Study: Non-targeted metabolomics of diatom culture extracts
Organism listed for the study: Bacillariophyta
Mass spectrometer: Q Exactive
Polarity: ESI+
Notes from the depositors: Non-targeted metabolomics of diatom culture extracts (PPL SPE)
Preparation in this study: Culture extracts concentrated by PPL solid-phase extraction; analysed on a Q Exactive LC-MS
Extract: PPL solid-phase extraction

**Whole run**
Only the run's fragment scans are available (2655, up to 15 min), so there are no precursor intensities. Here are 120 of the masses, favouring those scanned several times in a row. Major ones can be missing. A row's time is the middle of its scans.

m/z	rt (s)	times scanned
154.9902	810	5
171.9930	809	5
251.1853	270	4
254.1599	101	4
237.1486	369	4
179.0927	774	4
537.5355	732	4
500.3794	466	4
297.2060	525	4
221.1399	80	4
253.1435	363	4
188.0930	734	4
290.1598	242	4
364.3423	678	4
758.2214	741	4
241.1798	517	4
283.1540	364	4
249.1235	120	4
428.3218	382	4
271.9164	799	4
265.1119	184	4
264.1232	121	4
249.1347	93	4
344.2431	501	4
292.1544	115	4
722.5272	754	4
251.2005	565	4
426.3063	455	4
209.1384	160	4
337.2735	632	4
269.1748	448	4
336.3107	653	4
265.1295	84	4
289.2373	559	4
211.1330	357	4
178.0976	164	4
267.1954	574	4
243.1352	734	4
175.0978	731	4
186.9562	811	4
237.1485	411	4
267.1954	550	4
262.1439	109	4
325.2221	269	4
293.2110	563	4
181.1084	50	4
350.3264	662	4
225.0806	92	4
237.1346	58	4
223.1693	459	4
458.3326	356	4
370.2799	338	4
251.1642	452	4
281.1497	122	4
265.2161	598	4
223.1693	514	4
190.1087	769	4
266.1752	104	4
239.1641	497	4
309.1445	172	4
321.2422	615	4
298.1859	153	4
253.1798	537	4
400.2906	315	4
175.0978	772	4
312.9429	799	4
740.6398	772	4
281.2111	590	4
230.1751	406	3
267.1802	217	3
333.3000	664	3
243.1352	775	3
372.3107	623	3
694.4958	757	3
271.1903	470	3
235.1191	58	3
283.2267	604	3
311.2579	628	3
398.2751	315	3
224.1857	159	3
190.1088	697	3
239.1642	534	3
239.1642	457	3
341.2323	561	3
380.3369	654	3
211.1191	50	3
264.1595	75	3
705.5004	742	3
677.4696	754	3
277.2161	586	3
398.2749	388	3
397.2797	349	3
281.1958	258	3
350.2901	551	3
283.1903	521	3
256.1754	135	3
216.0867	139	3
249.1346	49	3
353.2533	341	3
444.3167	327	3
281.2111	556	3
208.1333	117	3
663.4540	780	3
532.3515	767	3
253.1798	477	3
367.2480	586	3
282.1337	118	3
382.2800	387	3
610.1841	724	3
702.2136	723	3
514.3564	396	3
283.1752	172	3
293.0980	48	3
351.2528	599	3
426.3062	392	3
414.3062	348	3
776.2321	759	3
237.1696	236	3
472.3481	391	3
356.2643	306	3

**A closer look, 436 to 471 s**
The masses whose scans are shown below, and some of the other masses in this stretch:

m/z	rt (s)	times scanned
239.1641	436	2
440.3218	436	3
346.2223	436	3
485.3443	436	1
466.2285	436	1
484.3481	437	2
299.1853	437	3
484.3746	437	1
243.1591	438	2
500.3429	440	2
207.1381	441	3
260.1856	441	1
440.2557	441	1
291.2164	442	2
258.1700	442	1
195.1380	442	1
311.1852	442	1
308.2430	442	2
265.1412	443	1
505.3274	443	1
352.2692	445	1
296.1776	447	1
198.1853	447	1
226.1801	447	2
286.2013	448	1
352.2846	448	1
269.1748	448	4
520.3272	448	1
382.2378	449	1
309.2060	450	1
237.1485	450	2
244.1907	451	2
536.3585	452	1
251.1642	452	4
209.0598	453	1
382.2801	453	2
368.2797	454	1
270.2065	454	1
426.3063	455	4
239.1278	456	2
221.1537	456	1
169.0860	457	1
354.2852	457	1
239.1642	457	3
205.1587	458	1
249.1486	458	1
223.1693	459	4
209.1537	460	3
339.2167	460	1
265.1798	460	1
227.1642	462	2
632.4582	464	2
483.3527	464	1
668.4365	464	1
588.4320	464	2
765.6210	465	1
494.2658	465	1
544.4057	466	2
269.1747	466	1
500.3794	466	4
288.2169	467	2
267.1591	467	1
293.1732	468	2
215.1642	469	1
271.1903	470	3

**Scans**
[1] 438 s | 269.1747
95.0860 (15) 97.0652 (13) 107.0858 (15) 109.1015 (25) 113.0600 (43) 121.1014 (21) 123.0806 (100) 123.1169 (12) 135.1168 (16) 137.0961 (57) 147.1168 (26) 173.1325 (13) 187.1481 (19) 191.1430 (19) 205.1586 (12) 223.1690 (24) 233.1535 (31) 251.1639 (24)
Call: The ion is C15H25O4+.
Peaks: 95.0860 C7H11+; 97.0652 C6H9O+; 107.0858 C8H11+; 109.1015 C8H13+; 113.0600 C6H9O2+; 123.1169 C9H15+; 135.1168 C10H15+; 137.0961 C9H13O+; 147.1168 C11H15+; 173.1325 C13H17+; 187.1481 C14H19+; 191.1430 C13H19O+; 205.1586 C14H21O+; 223.1690 C14H23O2+; 233.1535 C15H21O2+; 251.1639 C15H23O3+

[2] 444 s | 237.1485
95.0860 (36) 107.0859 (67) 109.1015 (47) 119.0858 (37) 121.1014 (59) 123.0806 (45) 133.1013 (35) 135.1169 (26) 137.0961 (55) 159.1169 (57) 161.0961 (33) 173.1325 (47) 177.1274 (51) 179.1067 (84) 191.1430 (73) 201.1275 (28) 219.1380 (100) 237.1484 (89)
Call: Likely formula C14H20O3 ([M+H]+, ion C14H21O3+).
Peaks: 95.0860 C7H11+; 107.0859 C8H11+; 109.1015 C8H13+; 119.0858 C9H11+; 133.1013 C10H13+; 135.1169 C10H15+; 137.0961 C9H13O+; 159.1169 C12H15+; 161.0961 C11H13O+; 173.1325 C13H17+; 177.1274 C12H17O+; 179.1067 C11H15O2+; 191.1430 C13H19O+; 201.1275 C14H17O+; 219.1380 C14H19O2+; 237.1484 precursor
Chance of each structure for C14H20O3 [M+H]+: CC(=O)C=C(C)C12OOC(C=C1C)CC2(C)C 17%; foedanolide, CCCCC1C(=O)C(C)=C(C)C12CCC(=O)O2 4%; other 79%

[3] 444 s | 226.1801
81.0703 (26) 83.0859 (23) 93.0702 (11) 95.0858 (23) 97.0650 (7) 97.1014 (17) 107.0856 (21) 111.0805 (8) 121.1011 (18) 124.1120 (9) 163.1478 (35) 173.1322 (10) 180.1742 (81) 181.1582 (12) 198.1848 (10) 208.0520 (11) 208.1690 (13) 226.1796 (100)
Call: The ion is C13H24NO2+.
Peaks: 81.0703 C6H9+; 83.0859 C6H11+; 93.0702 C7H9+; 95.0858 C7H11+; 97.0650 C6H9O+; 97.1014 C7H13+; 107.0856 C8H11+; 111.0805 C7H11O+; 124.1120 C8H14N+; 163.1478 C12H19+; 173.1322 C13H17+; 180.1742 C12H22N+; 181.1582 C12H21O+; 198.1848 C12H24NO+; 208.1690 C13H22NO+; 226.1796 precursor
Chance of each structure: 13-amino-13-oxotridecanoic acid, NC(=O)CCCCCCCCCCCC(=O)O as [M+H-H2O]+ (in silico) 9%; azacyclotetradecane-2,14-dione, O=C1CCCCCCCCCCCC(=O)N1 as [M+H]+ 3%; 12-(methylamino)-12-oxododecanoic acid, CNC(=O)CCCCCCCCCCC(=O)O as [M+H-H2O]+ 3%; other 85%

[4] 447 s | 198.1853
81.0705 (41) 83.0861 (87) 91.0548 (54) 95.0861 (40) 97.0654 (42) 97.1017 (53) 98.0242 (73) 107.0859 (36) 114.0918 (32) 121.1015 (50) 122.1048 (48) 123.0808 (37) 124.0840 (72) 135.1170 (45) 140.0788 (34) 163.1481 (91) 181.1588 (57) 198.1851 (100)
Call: The ion is C12H24NO+.
Peaks: 81.0705 C6H9+; 83.0861 C6H11+; 91.0548 C7H7+; 95.0861 C7H11+; 97.0654 C6H9O+; 97.1017 C7H13+; 107.0859 C8H11+; 114.0918 C6H12NO+; 135.1170 C10H15+; 163.1481 C12H19+; 181.1588 C12H21O+; 198.1851 precursor
Chance of each structure for C12H25NO2 [M+H-H2O]+: 3-hydroxydodecanamide, CCCCCCCCCC(O)CC(N)=O 5%; other 95%

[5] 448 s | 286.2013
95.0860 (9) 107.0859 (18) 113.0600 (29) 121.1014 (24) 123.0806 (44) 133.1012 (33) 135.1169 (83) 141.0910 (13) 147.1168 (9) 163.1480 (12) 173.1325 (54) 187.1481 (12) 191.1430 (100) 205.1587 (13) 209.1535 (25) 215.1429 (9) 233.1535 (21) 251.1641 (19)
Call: The ion is C15H28NO4+.
Peaks: 95.0860 C7H11+; 107.0859 C8H11+; 113.0600 C6H9O2+; 133.1012 C10H13+; 135.1169 C10H15+; 141.0910 C8H13O2+; 147.1168 C11H15+; 163.1480 C12H19+; 173.1325 C13H17+; 187.1481 C14H19+; 191.1430 C13H19O+; 205.1587 C14H21O+; 209.1535 C13H21O2+; 215.1429 C15H19O+; 233.1535 C15H21O2+; 251.1641 C15H23O3+

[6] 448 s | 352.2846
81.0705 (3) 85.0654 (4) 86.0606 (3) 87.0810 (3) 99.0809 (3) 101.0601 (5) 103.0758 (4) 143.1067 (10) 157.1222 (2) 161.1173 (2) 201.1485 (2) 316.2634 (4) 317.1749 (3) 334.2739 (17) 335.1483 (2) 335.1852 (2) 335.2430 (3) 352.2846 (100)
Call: The ion is C21H38NO3+.
Peaks: 81.0705 C6H9+; 85.0654 C5H9O+; 86.0606 C4H8NO+; 87.0810 C5H11O+; 99.0809 C6H11O+; 101.0601 C5H9O2+; 103.0758 C5H11O2+; 143.1067 C8H15O2+; 157.1222 C9H17O2+; 161.1173 C8H17O3+; 201.1485 C11H21O3+; 316.2634 C21H34NO+; 334.2739 C21H36NO2+; 352.2846 precursor

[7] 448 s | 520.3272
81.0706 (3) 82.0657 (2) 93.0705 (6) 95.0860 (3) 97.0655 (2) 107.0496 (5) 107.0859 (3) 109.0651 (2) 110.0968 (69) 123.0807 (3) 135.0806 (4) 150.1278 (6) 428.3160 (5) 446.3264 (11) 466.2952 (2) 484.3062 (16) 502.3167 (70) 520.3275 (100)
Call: The ion is C29H46NO7+.
Peaks: 81.0706 C6H9+; 93.0705 C7H9+; 107.0496 C7H7O+; 107.0859 C8H11+; 110.0968 C7H12N+; 135.0806 C9H11O+; 150.1278 C10H16N+; 428.3160 C27H42NO3+; 446.3264 C27H44NO4+; 484.3062 C29H42NO5+; 502.3167 C29H44NO6+; 520.3275 precursor

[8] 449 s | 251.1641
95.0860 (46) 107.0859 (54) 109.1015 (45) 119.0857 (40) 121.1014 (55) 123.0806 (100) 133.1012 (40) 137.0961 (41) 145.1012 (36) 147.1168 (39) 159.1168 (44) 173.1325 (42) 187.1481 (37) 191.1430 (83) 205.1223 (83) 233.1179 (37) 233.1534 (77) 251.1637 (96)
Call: The ion is C15H23O3+.
Peaks: 95.0860 C7H11+; 107.0859 C8H11+; 109.1015 C8H13+; 119.0857 C9H11+; 133.1012 C10H13+; 137.0961 C9H13O+; 145.1012 C11H13+; 147.1168 C11H15+; 159.1168 C12H15+; 173.1325 C13H17+; 187.1481 C14H19+; 191.1430 C13H19O+; 205.1223 C13H17O2+; 233.1534 C15H21O2+; 251.1637 precursor

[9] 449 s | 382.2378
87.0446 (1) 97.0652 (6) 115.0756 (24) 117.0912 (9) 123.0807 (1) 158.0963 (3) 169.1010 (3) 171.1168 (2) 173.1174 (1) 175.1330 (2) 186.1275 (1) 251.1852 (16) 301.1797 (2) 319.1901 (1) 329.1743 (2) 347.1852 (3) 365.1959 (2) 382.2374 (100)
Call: Tentative composition C24H32NO3+. The call may need more than this one scan.
Peaks: 87.0446 C4H7O2+; 97.0652 C6H9O+; 115.0756 C6H11O2+; 117.0912 C6H13O2+; 158.0963 C11H12N+; 169.1010 C13H13+; 171.1168 C13H15+; 173.1174 C9H17O3+; 175.1330 C9H19O3+; 186.1275 C13H16N+; 301.1797 C19H25O3+; 382.2374 precursor

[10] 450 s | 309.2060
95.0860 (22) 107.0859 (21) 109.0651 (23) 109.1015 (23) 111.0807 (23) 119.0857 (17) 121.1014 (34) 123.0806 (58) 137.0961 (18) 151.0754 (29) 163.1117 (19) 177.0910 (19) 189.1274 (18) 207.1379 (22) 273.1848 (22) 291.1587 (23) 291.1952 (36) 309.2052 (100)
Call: The ion is C18H29O4+.
Peaks: 95.0860 C7H11+; 107.0859 C8H11+; 109.0651 C7H9O+; 109.1015 C8H13+; 111.0807 C7H11O+; 119.0857 C9H11+; 137.0961 C9H13O+; 151.0754 C9H11O2+; 163.1117 C11H15O+; 177.0910 C11H13O2+; 189.1274 C13H17O+; 207.1379 C13H19O2+; 273.1848 C18H25O2+; 291.1952 C18H27O3+; 309.2052 precursor

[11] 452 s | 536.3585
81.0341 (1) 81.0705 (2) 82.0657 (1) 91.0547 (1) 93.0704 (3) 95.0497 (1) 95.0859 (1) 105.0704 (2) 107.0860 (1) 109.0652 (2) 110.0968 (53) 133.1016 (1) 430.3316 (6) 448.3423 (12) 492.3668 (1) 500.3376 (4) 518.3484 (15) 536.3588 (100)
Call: The ion is C30H50NO7+.
Peaks: 81.0705 C6H9+; 93.0704 C7H9+; 109.0652 C7H9O+; 110.0968 C7H12N+; 430.3316 C27H44NO3+; 448.3423 C27H46NO4+; 500.3376 C30H46NO5+; 518.3484 C30H48NO6+; 536.3588 precursor

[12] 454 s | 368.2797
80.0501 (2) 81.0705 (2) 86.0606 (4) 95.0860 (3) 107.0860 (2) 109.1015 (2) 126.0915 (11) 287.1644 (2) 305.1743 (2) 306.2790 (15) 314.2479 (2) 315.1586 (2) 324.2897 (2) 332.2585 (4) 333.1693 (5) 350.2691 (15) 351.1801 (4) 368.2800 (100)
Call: The ion is C21H38NO4+.
Peaks: 80.0501 C5H6N+; 81.0705 C6H9+; 86.0606 C4H8NO+; 95.0860 C7H11+; 107.0860 C8H11+; 109.1015 C8H13+; 126.0915 C7H12NO+; 306.2790 C20H36NO+; 314.2479 C21H32NO+; 324.2897 C20H38NO2+; 332.2585 C21H34NO2+; 350.2691 C21H36NO3+; 368.2800 precursor

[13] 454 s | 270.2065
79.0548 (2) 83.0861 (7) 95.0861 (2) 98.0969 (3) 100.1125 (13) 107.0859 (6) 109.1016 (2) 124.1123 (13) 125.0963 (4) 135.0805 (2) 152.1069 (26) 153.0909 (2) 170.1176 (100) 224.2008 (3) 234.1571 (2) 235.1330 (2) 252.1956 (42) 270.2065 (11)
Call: Likely formula C15H27NO3 ([M+H]+, ion C15H28NO3+).
Peaks: 83.0861 C6H11+; 100.1125 C6H14N+; 107.0859 C8H11+; 124.1123 C8H14N+; 152.1069 C9H14NO+; 170.1176 C9H16NO2+; 252.1956 C15H26NO2+; 270.2065 precursor

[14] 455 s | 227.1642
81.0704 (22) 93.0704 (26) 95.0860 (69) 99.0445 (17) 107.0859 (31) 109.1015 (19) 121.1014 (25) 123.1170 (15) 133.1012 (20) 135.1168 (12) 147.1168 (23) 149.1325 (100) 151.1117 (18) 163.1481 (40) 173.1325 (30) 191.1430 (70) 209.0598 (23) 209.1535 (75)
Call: The ion is C13H23O3+.
Peaks: 81.0704 C6H9+; 93.0704 C7H9+; 95.0860 C7H11+; 99.0445 C5H7O2+; 107.0859 C8H11+; 109.1015 C8H13+; 123.1170 C9H15+; 133.1012 C10H13+; 135.1168 C10H15+; 147.1168 C11H15+; 149.1325 C11H17+; 151.1117 C10H15O+; 163.1481 C12H19+; 173.1325 C13H17+; 191.1430 C13H19O+; 209.1535 C13H21O2+

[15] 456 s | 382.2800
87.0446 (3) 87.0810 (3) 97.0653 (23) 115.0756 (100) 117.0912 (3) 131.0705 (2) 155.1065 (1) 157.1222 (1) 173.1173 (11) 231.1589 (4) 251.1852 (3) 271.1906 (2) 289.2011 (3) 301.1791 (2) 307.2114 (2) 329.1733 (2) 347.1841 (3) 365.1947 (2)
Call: Likely formula C18H36O7 ([M+NH4]+, ion C18H40NO7+). Class: Organooxygen compounds.
Peaks: 97.0653 C6H9O+; 115.0756 C6H11O2+; 173.1173 C9H17O3+
Chance of each structure for C18H36O7 [M+NH4]+: CC(O)COC(C)COC(C)COC(C)COC(C)COCC1CO1 (in silico) 7%; CC(O)COC(C)COCC(C)OCC(C)OCC1COC(C)(C)O1 4%; CC(=O)COCC(C)OCC(C)OCC(C)OCC(C)OCC(C)O (in silico) 3%; other 86%

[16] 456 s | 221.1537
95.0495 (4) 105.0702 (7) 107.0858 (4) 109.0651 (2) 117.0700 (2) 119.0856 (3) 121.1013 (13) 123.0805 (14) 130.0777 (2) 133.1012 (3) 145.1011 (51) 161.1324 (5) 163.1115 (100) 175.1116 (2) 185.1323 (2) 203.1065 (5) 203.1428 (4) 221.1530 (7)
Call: The ion is C14H21O2+.
Peaks: 95.0495 C6H7O+; 105.0702 C8H9+; 145.1011 C11H13+; 161.1324 C12H17+; 163.1115 C11H15O+; 221.1530 precursor

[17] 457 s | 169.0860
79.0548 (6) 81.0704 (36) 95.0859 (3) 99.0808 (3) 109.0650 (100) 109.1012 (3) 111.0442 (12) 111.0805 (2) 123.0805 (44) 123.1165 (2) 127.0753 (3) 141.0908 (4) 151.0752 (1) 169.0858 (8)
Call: The ion is C9H13O3+.
Peaks: 79.0548 C6H7+; 81.0704 C6H9+; 109.0650 C7H9O+; 111.0442 C6H7O2+; 141.0908 C8H13O2+; 169.0858 precursor

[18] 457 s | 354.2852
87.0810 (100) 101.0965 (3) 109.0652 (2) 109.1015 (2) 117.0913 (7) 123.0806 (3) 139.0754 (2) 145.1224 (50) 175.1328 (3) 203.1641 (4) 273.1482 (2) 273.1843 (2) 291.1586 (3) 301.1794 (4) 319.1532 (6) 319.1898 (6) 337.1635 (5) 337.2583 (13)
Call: Likely formula C17H36O6 ([M+NH4]+, ion C17H40NO6+).
Peaks: 87.0810 C5H11O+; 117.0913 C6H13O2+; 145.1224 C8H17O2+; 337.2583 C17H37O6+
Chance of each structure for C17H36O6 [M+NH4]+: CCOCC(C)OCC(C)OCC(C)OCC(C)OCC(C)O 49%; CCOC(C)COC(C)COC(C)COC(C)COC(C)CO 7%; other 44%

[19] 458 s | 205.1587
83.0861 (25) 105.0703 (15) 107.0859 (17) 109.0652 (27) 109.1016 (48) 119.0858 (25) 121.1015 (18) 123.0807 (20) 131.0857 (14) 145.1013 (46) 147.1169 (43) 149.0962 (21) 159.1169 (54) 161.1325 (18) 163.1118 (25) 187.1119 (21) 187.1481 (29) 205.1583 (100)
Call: The ion is C14H21O+.
Peaks: 83.0861 C6H11+; 105.0703 C8H9+; 107.0859 C8H11+; 109.0652 C7H9O+; 109.1016 C8H13+; 119.0858 C9H11+; 131.0857 C10H11+; 145.1013 C11H13+; 147.1169 C11H15+; 149.0962 C10H13O+; 159.1169 C12H15+; 161.1325 C12H17+; 163.1118 C11H15O+; 187.1481 C14H19+; 205.1583 precursor

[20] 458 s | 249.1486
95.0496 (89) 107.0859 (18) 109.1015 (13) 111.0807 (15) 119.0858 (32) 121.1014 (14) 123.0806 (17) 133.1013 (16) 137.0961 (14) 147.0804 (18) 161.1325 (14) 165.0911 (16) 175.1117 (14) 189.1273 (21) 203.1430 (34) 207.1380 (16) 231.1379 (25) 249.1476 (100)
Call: The ion is C15H21O3+.
Peaks: 95.0496 C6H7O+; 107.0859 C8H11+; 109.1015 C8H13+; 111.0807 C7H11O+; 119.0858 C9H11+; 133.1013 C10H13+; 137.0961 C9H13O+; 147.0804 C10H11O+; 161.1325 C12H17+; 165.0911 C10H13O2+; 175.1117 C12H15O+; 189.1273 C13H17O+; 203.1430 C14H19O+; 207.1380 C13H19O2+; 231.1379 C15H19O2+; 249.1476 precursor

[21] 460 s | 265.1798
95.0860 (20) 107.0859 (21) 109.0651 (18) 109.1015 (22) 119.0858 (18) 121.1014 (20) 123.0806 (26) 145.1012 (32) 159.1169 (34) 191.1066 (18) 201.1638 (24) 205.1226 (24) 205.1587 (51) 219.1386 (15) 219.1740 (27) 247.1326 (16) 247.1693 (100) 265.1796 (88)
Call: The ion is C16H25O3+.
Peaks: 95.0860 C7H11+; 107.0859 C8H11+; 109.0651 C7H9O+; 109.1015 C8H13+; 119.0858 C9H11+; 145.1012 C11H13+; 159.1169 C12H15+; 191.1066 C12H15O2+; 201.1638 C15H21+; 205.1226 C13H17O2+; 205.1587 C14H21O+; 219.1386 C14H19O2+; 219.1740 C15H23O+; 247.1693 C16H23O2+; 265.1796 precursor

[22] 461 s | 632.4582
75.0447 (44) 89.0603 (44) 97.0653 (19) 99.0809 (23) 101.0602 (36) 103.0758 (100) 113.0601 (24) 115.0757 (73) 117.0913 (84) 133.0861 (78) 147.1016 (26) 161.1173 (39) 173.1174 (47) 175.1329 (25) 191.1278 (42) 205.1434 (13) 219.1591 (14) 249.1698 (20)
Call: Likely formula C30H62O12 ([M+NH4]+, ion C30H66NO12+). Class: Organooxygen compounds.
Peaks: 75.0447 C3H7O2+; 89.0603 C4H9O2+; 97.0653 C6H9O+; 99.0809 C6H11O+; 101.0602 C5H9O2+; 103.0758 C5H11O2+; 113.0601 C6H9O2+; 115.0757 C6H11O2+; 117.0913 C6H13O2+; 133.0861 C6H13O3+; 147.1016 C7H15O3+; 161.1173 C8H17O3+; 173.1174 C9H17O3+; 175.1329 C9H19O3+; 191.1278 C9H19O4+; 205.1434 C10H21O4+; 219.1591 C11H23O4+; 249.1698 C12H25O5+

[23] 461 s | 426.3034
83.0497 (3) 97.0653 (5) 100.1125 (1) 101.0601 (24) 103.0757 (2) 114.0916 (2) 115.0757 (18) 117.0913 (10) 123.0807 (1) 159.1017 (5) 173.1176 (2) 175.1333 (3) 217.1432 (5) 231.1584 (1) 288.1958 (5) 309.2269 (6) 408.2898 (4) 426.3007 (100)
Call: Ranked ion formulas (unconfirmed): C24H44NO3S+ 0.71. Top candidate: [M+H]+ of C24H43NO3S. Assuming C24H44NO3S+: fragments: 175.1333 C9H19O3+, 173.1176 C9H17O3+, 159.1017 C8H15O3+, 117.0913 C6H13O2+, 115.0757 C6H11O2+, 114.0916 C6H12NO+, 103.0757 C5H11O2+, 101.0601 C5H9O2+, 100.1125 C6H14N+, 97.0653 C6H9O+, 83.0497 C5H7O+. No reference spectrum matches.

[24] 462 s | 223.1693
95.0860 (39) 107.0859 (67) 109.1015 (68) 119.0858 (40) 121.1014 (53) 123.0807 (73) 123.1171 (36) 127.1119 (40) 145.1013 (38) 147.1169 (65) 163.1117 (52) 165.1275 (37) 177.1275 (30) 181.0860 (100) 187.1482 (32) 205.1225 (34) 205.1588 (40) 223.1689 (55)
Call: The ion is C14H23O2+.
Peaks: 95.0860 C7H11+; 107.0859 C8H11+; 109.1015 C8H13+; 119.0858 C9H11+; 123.1171 C9H15+; 127.1119 C8H15O+; 145.1013 C11H13+; 147.1169 C11H15+; 163.1117 C11H15O+; 165.1275 C11H17O+; 177.1275 C12H17O+; 187.1482 C14H19+; 205.1588 C14H21O+; 223.1689 precursor

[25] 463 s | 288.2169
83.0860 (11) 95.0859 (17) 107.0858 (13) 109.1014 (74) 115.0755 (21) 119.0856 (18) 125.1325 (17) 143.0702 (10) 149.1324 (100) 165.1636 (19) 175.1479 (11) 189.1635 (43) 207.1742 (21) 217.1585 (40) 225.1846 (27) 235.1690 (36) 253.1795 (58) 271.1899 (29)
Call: Likely formula C15H26O4 ([M+NH4]+, ion C15H30NO4+).
Peaks: 83.0860 C6H11+; 95.0859 C7H11+; 107.0858 C8H11+; 109.1014 C8H13+; 115.0755 C6H11O2+; 119.0856 C9H11+; 125.1325 C9H17+; 143.0702 C7H11O3+; 149.1324 C11H17+; 165.1636 C12H21+; 175.1479 C13H19+; 189.1635 C14H21+; 207.1742 C14H23O+; 217.1585 C15H21O+; 225.1846 C14H25O2+; 235.1690 C15H23O2+; 253.1795 C15H25O3+

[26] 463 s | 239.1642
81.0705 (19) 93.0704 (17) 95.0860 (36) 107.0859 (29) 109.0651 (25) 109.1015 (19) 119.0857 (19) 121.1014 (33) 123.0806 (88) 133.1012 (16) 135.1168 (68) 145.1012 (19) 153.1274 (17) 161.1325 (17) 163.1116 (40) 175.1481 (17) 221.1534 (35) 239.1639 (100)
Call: The ion is C14H23O3+.
Peaks: 81.0705 C6H9+; 93.0704 C7H9+; 95.0860 C7H11+; 107.0859 C8H11+; 109.0651 C7H9O+; 109.1015 C8H13+; 119.0857 C9H11+; 133.1012 C10H13+; 135.1168 C10H15+; 145.1012 C11H13+; 153.1274 C10H17O+; 161.1325 C12H17+; 163.1116 C11H15O+; 175.1481 C13H19+; 221.1534 C14H21O2+; 239.1639 precursor

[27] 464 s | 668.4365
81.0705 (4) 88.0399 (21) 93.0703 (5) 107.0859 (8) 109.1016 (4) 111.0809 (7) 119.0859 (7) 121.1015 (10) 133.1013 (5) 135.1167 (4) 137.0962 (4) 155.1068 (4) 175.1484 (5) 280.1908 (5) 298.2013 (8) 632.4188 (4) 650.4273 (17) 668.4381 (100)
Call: The ion is C36H62NO10+.
Peaks: 81.0705 C6H9+; 88.0399 C3H6NO2+; 93.0703 C7H9+; 107.0859 C8H11+; 109.1016 C8H13+; 111.0809 C7H11O+; 119.0859 C9H11+; 133.1013 C10H13+; 135.1167 C10H15+; 137.0962 C9H13O+; 155.1068 C9H15O2+; 175.1484 C13H19+; 280.1908 C16H26NO3+; 298.2013 C16H28NO4+; 632.4188 C36H58NO8+; 650.4273 C36H60NO9+; 668.4381 precursor

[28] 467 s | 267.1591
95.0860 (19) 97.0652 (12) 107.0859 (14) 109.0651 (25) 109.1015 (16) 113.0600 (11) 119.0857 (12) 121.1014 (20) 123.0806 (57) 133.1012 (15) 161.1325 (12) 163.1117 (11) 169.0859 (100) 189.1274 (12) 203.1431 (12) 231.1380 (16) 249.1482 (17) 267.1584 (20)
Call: The ion is C15H23O4+.
Peaks: 95.0860 C7H11+; 97.0652 C6H9O+; 107.0859 C8H11+; 109.0651 C7H9O+; 109.1015 C8H13+; 113.0600 C6H9O2+; 119.0857 C9H11+; 133.1012 C10H13+; 161.1325 C12H17+; 163.1117 C11H15O+; 169.0859 C9H13O3+; 189.1274 C13H17O+; 203.1431 C14H19O+; 231.1380 C15H19O2+; 249.1482 C15H21O3+; 267.1584 precursor

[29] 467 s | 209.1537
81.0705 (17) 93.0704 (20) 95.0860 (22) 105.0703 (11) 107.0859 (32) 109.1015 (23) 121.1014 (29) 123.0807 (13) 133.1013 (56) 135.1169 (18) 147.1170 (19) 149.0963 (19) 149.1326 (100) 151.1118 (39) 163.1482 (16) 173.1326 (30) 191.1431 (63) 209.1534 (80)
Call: The ion is C13H21O2+.
Peaks: 81.0705 C6H9+; 93.0704 C7H9+; 95.0860 C7H11+; 105.0703 C8H9+; 107.0859 C8H11+; 109.1015 C8H13+; 133.1013 C10H13+; 135.1169 C10H15+; 147.1170 C11H15+; 149.0963 C10H13O+; 149.1326 C11H17+; 151.1118 C10H15O+; 163.1482 C12H19+; 173.1326 C13H17+; 191.1431 C13H19O+; 209.1534 precursor

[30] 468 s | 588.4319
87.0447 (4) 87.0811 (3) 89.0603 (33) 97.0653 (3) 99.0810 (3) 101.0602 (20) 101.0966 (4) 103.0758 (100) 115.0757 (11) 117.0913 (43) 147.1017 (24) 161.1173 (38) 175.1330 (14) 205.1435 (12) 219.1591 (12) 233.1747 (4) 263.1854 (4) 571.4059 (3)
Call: Likely formula C28H58O11 ([M+NH4]+, ion C28H62NO11+). Class: Organooxygen compounds.
Peaks: 87.0447 C4H7O2+; 89.0603 C4H9O2+; 101.0602 C5H9O2+; 103.0758 C5H11O2+; 115.0757 C6H11O2+; 117.0913 C6H13O2+; 147.1017 C7H15O3+; 161.1173 C8H17O3+; 175.1330 C9H19O3+; 205.1435 C10H21O4+; 219.1591 C11H23O4+; 233.1747 C12H25O4+

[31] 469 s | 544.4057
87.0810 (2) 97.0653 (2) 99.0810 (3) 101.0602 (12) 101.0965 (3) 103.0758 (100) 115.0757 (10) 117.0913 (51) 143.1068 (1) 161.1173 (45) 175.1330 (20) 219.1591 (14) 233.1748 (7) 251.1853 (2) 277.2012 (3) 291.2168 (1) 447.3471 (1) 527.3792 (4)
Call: Likely formula C26H54O10 ([M+NH4]+, ion C26H58NO10+).
Peaks: 101.0602 C5H9O2+; 103.0758 C5H11O2+; 115.0757 C6H11O2+; 117.0913 C6H13O2+; 161.1173 C8H17O3+; 175.1330 C9H19O3+; 219.1591 C11H23O4+; 233.1748 C12H25O4+; 527.3792 C26H55O10+
Chance of each structure for C26H54O10 [M+NH4]+: CC(O)COC(C)COC(C)COC(C)COC(C)COC(C)COC(C)COC(C)COCCO (in silico) 15%; CCOCC(O)COC(C)COC(C)COC(C)COC(C)COC(C)COC(C)COC(C)CO 5%; CC(CO)OCC(C)OCC(C)OCC(C)OCC(C)OCC(C)OCC(C)OCC(C)OCCO (in silico) 5%; other 75%

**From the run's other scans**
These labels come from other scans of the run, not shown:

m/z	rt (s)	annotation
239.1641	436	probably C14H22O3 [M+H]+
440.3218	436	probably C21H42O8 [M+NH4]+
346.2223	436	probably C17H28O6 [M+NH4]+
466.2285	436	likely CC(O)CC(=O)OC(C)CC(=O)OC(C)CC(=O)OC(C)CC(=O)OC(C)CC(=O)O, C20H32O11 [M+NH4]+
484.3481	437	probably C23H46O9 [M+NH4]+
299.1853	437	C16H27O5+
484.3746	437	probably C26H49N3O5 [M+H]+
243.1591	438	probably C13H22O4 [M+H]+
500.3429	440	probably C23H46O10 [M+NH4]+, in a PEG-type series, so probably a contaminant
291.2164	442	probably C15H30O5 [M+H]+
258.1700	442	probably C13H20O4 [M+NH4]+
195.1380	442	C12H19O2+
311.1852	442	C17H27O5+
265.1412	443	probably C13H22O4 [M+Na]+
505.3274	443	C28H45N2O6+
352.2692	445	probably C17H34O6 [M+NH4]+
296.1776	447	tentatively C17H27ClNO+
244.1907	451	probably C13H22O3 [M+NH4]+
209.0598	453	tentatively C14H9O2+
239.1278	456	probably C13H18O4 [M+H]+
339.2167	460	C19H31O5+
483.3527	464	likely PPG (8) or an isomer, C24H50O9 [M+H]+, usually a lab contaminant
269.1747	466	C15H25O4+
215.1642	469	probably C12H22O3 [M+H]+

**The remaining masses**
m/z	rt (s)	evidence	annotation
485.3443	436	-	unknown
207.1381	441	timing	probably [M+H-2H2O]+ of the molecule that gives 243.1591 (C13H22O4)
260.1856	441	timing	probably [M+NH4]+ of the molecule that gives 243.1591 (C13H22O4)
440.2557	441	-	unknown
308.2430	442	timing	probably [M+NH4]+ of the molecule that gives 291.2164 (C15H30O5)
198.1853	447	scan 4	C12H24NO+
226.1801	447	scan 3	C13H24NO2+
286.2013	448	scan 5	C15H28NO4+
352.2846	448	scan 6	C21H38NO3+
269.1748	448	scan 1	C15H25O4+
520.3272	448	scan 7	C29H46NO7+
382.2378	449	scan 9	tentatively C24H32NO3+
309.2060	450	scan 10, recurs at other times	C18H29O4+ (perhaps background, or a peak's tail)
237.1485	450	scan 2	probably C14H20O3 [M+H]+
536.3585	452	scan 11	C30H50NO7+
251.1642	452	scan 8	C15H23O3+
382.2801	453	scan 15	probably C18H36O7 [M+NH4]+
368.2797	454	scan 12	C21H38NO4+
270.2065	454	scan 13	probably C15H27NO3 [M+H]+
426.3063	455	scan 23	unknown
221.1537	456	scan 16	C14H21O2+
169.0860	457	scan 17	C9H13O3+
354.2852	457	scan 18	probably C17H36O6 [M+NH4]+
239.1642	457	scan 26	C14H23O3+
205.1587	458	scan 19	C14H21O+
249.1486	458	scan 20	C15H21O3+
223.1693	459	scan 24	C14H23O2+
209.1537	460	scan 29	C13H21O2+
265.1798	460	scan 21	C16H25O3+
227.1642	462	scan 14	C13H23O3+
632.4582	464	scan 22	probably C30H62O12 [M+NH4]+
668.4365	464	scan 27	C36H62NO10+
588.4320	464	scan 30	probably C28H58O11 [M+NH4]+
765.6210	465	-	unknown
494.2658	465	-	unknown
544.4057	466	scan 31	probably C26H54O10 [M+NH4]+
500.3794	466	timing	probably [M+NH4]+ of the molecule that gives 483.3527 (likely PPG (8) or an isomer), usually a lab contaminant
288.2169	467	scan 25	probably C15H26O4 [M+NH4]+
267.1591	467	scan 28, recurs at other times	C15H23O4+ (perhaps background, or a peak's tail)
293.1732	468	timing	probably [M+Na]+ of the molecule that gives 288.2169 (C15H26O4)
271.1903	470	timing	probably [M+H]+ of the molecule that gives 288.2169 (C15H26O4)

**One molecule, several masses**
- At 438 s, 3 masses probably come from one molecule, C13H22O4: 243.1591 [M+H]+, 260.1856 [M+NH4]+ and 207.1381 [M+H-2H2O]+.
- At 442 s, 2 masses probably come from one molecule, C15H30O5: 291.2164 [M+H]+ and 308.2430 [M+NH4]+.
- At 464 s, 2 masses probably come from one molecule, likely PPG (8) or an isomer (C24H50O9), usually a lab contaminant: 483.3527 [M+H]+ and 500.3794 [M+NH4]+.
- At 467 s, 3 masses probably come from one molecule, C15H26O4: 288.2169 [M+NH4]+, 271.1903 [M+H]+ and 293.1732 [M+Na]+.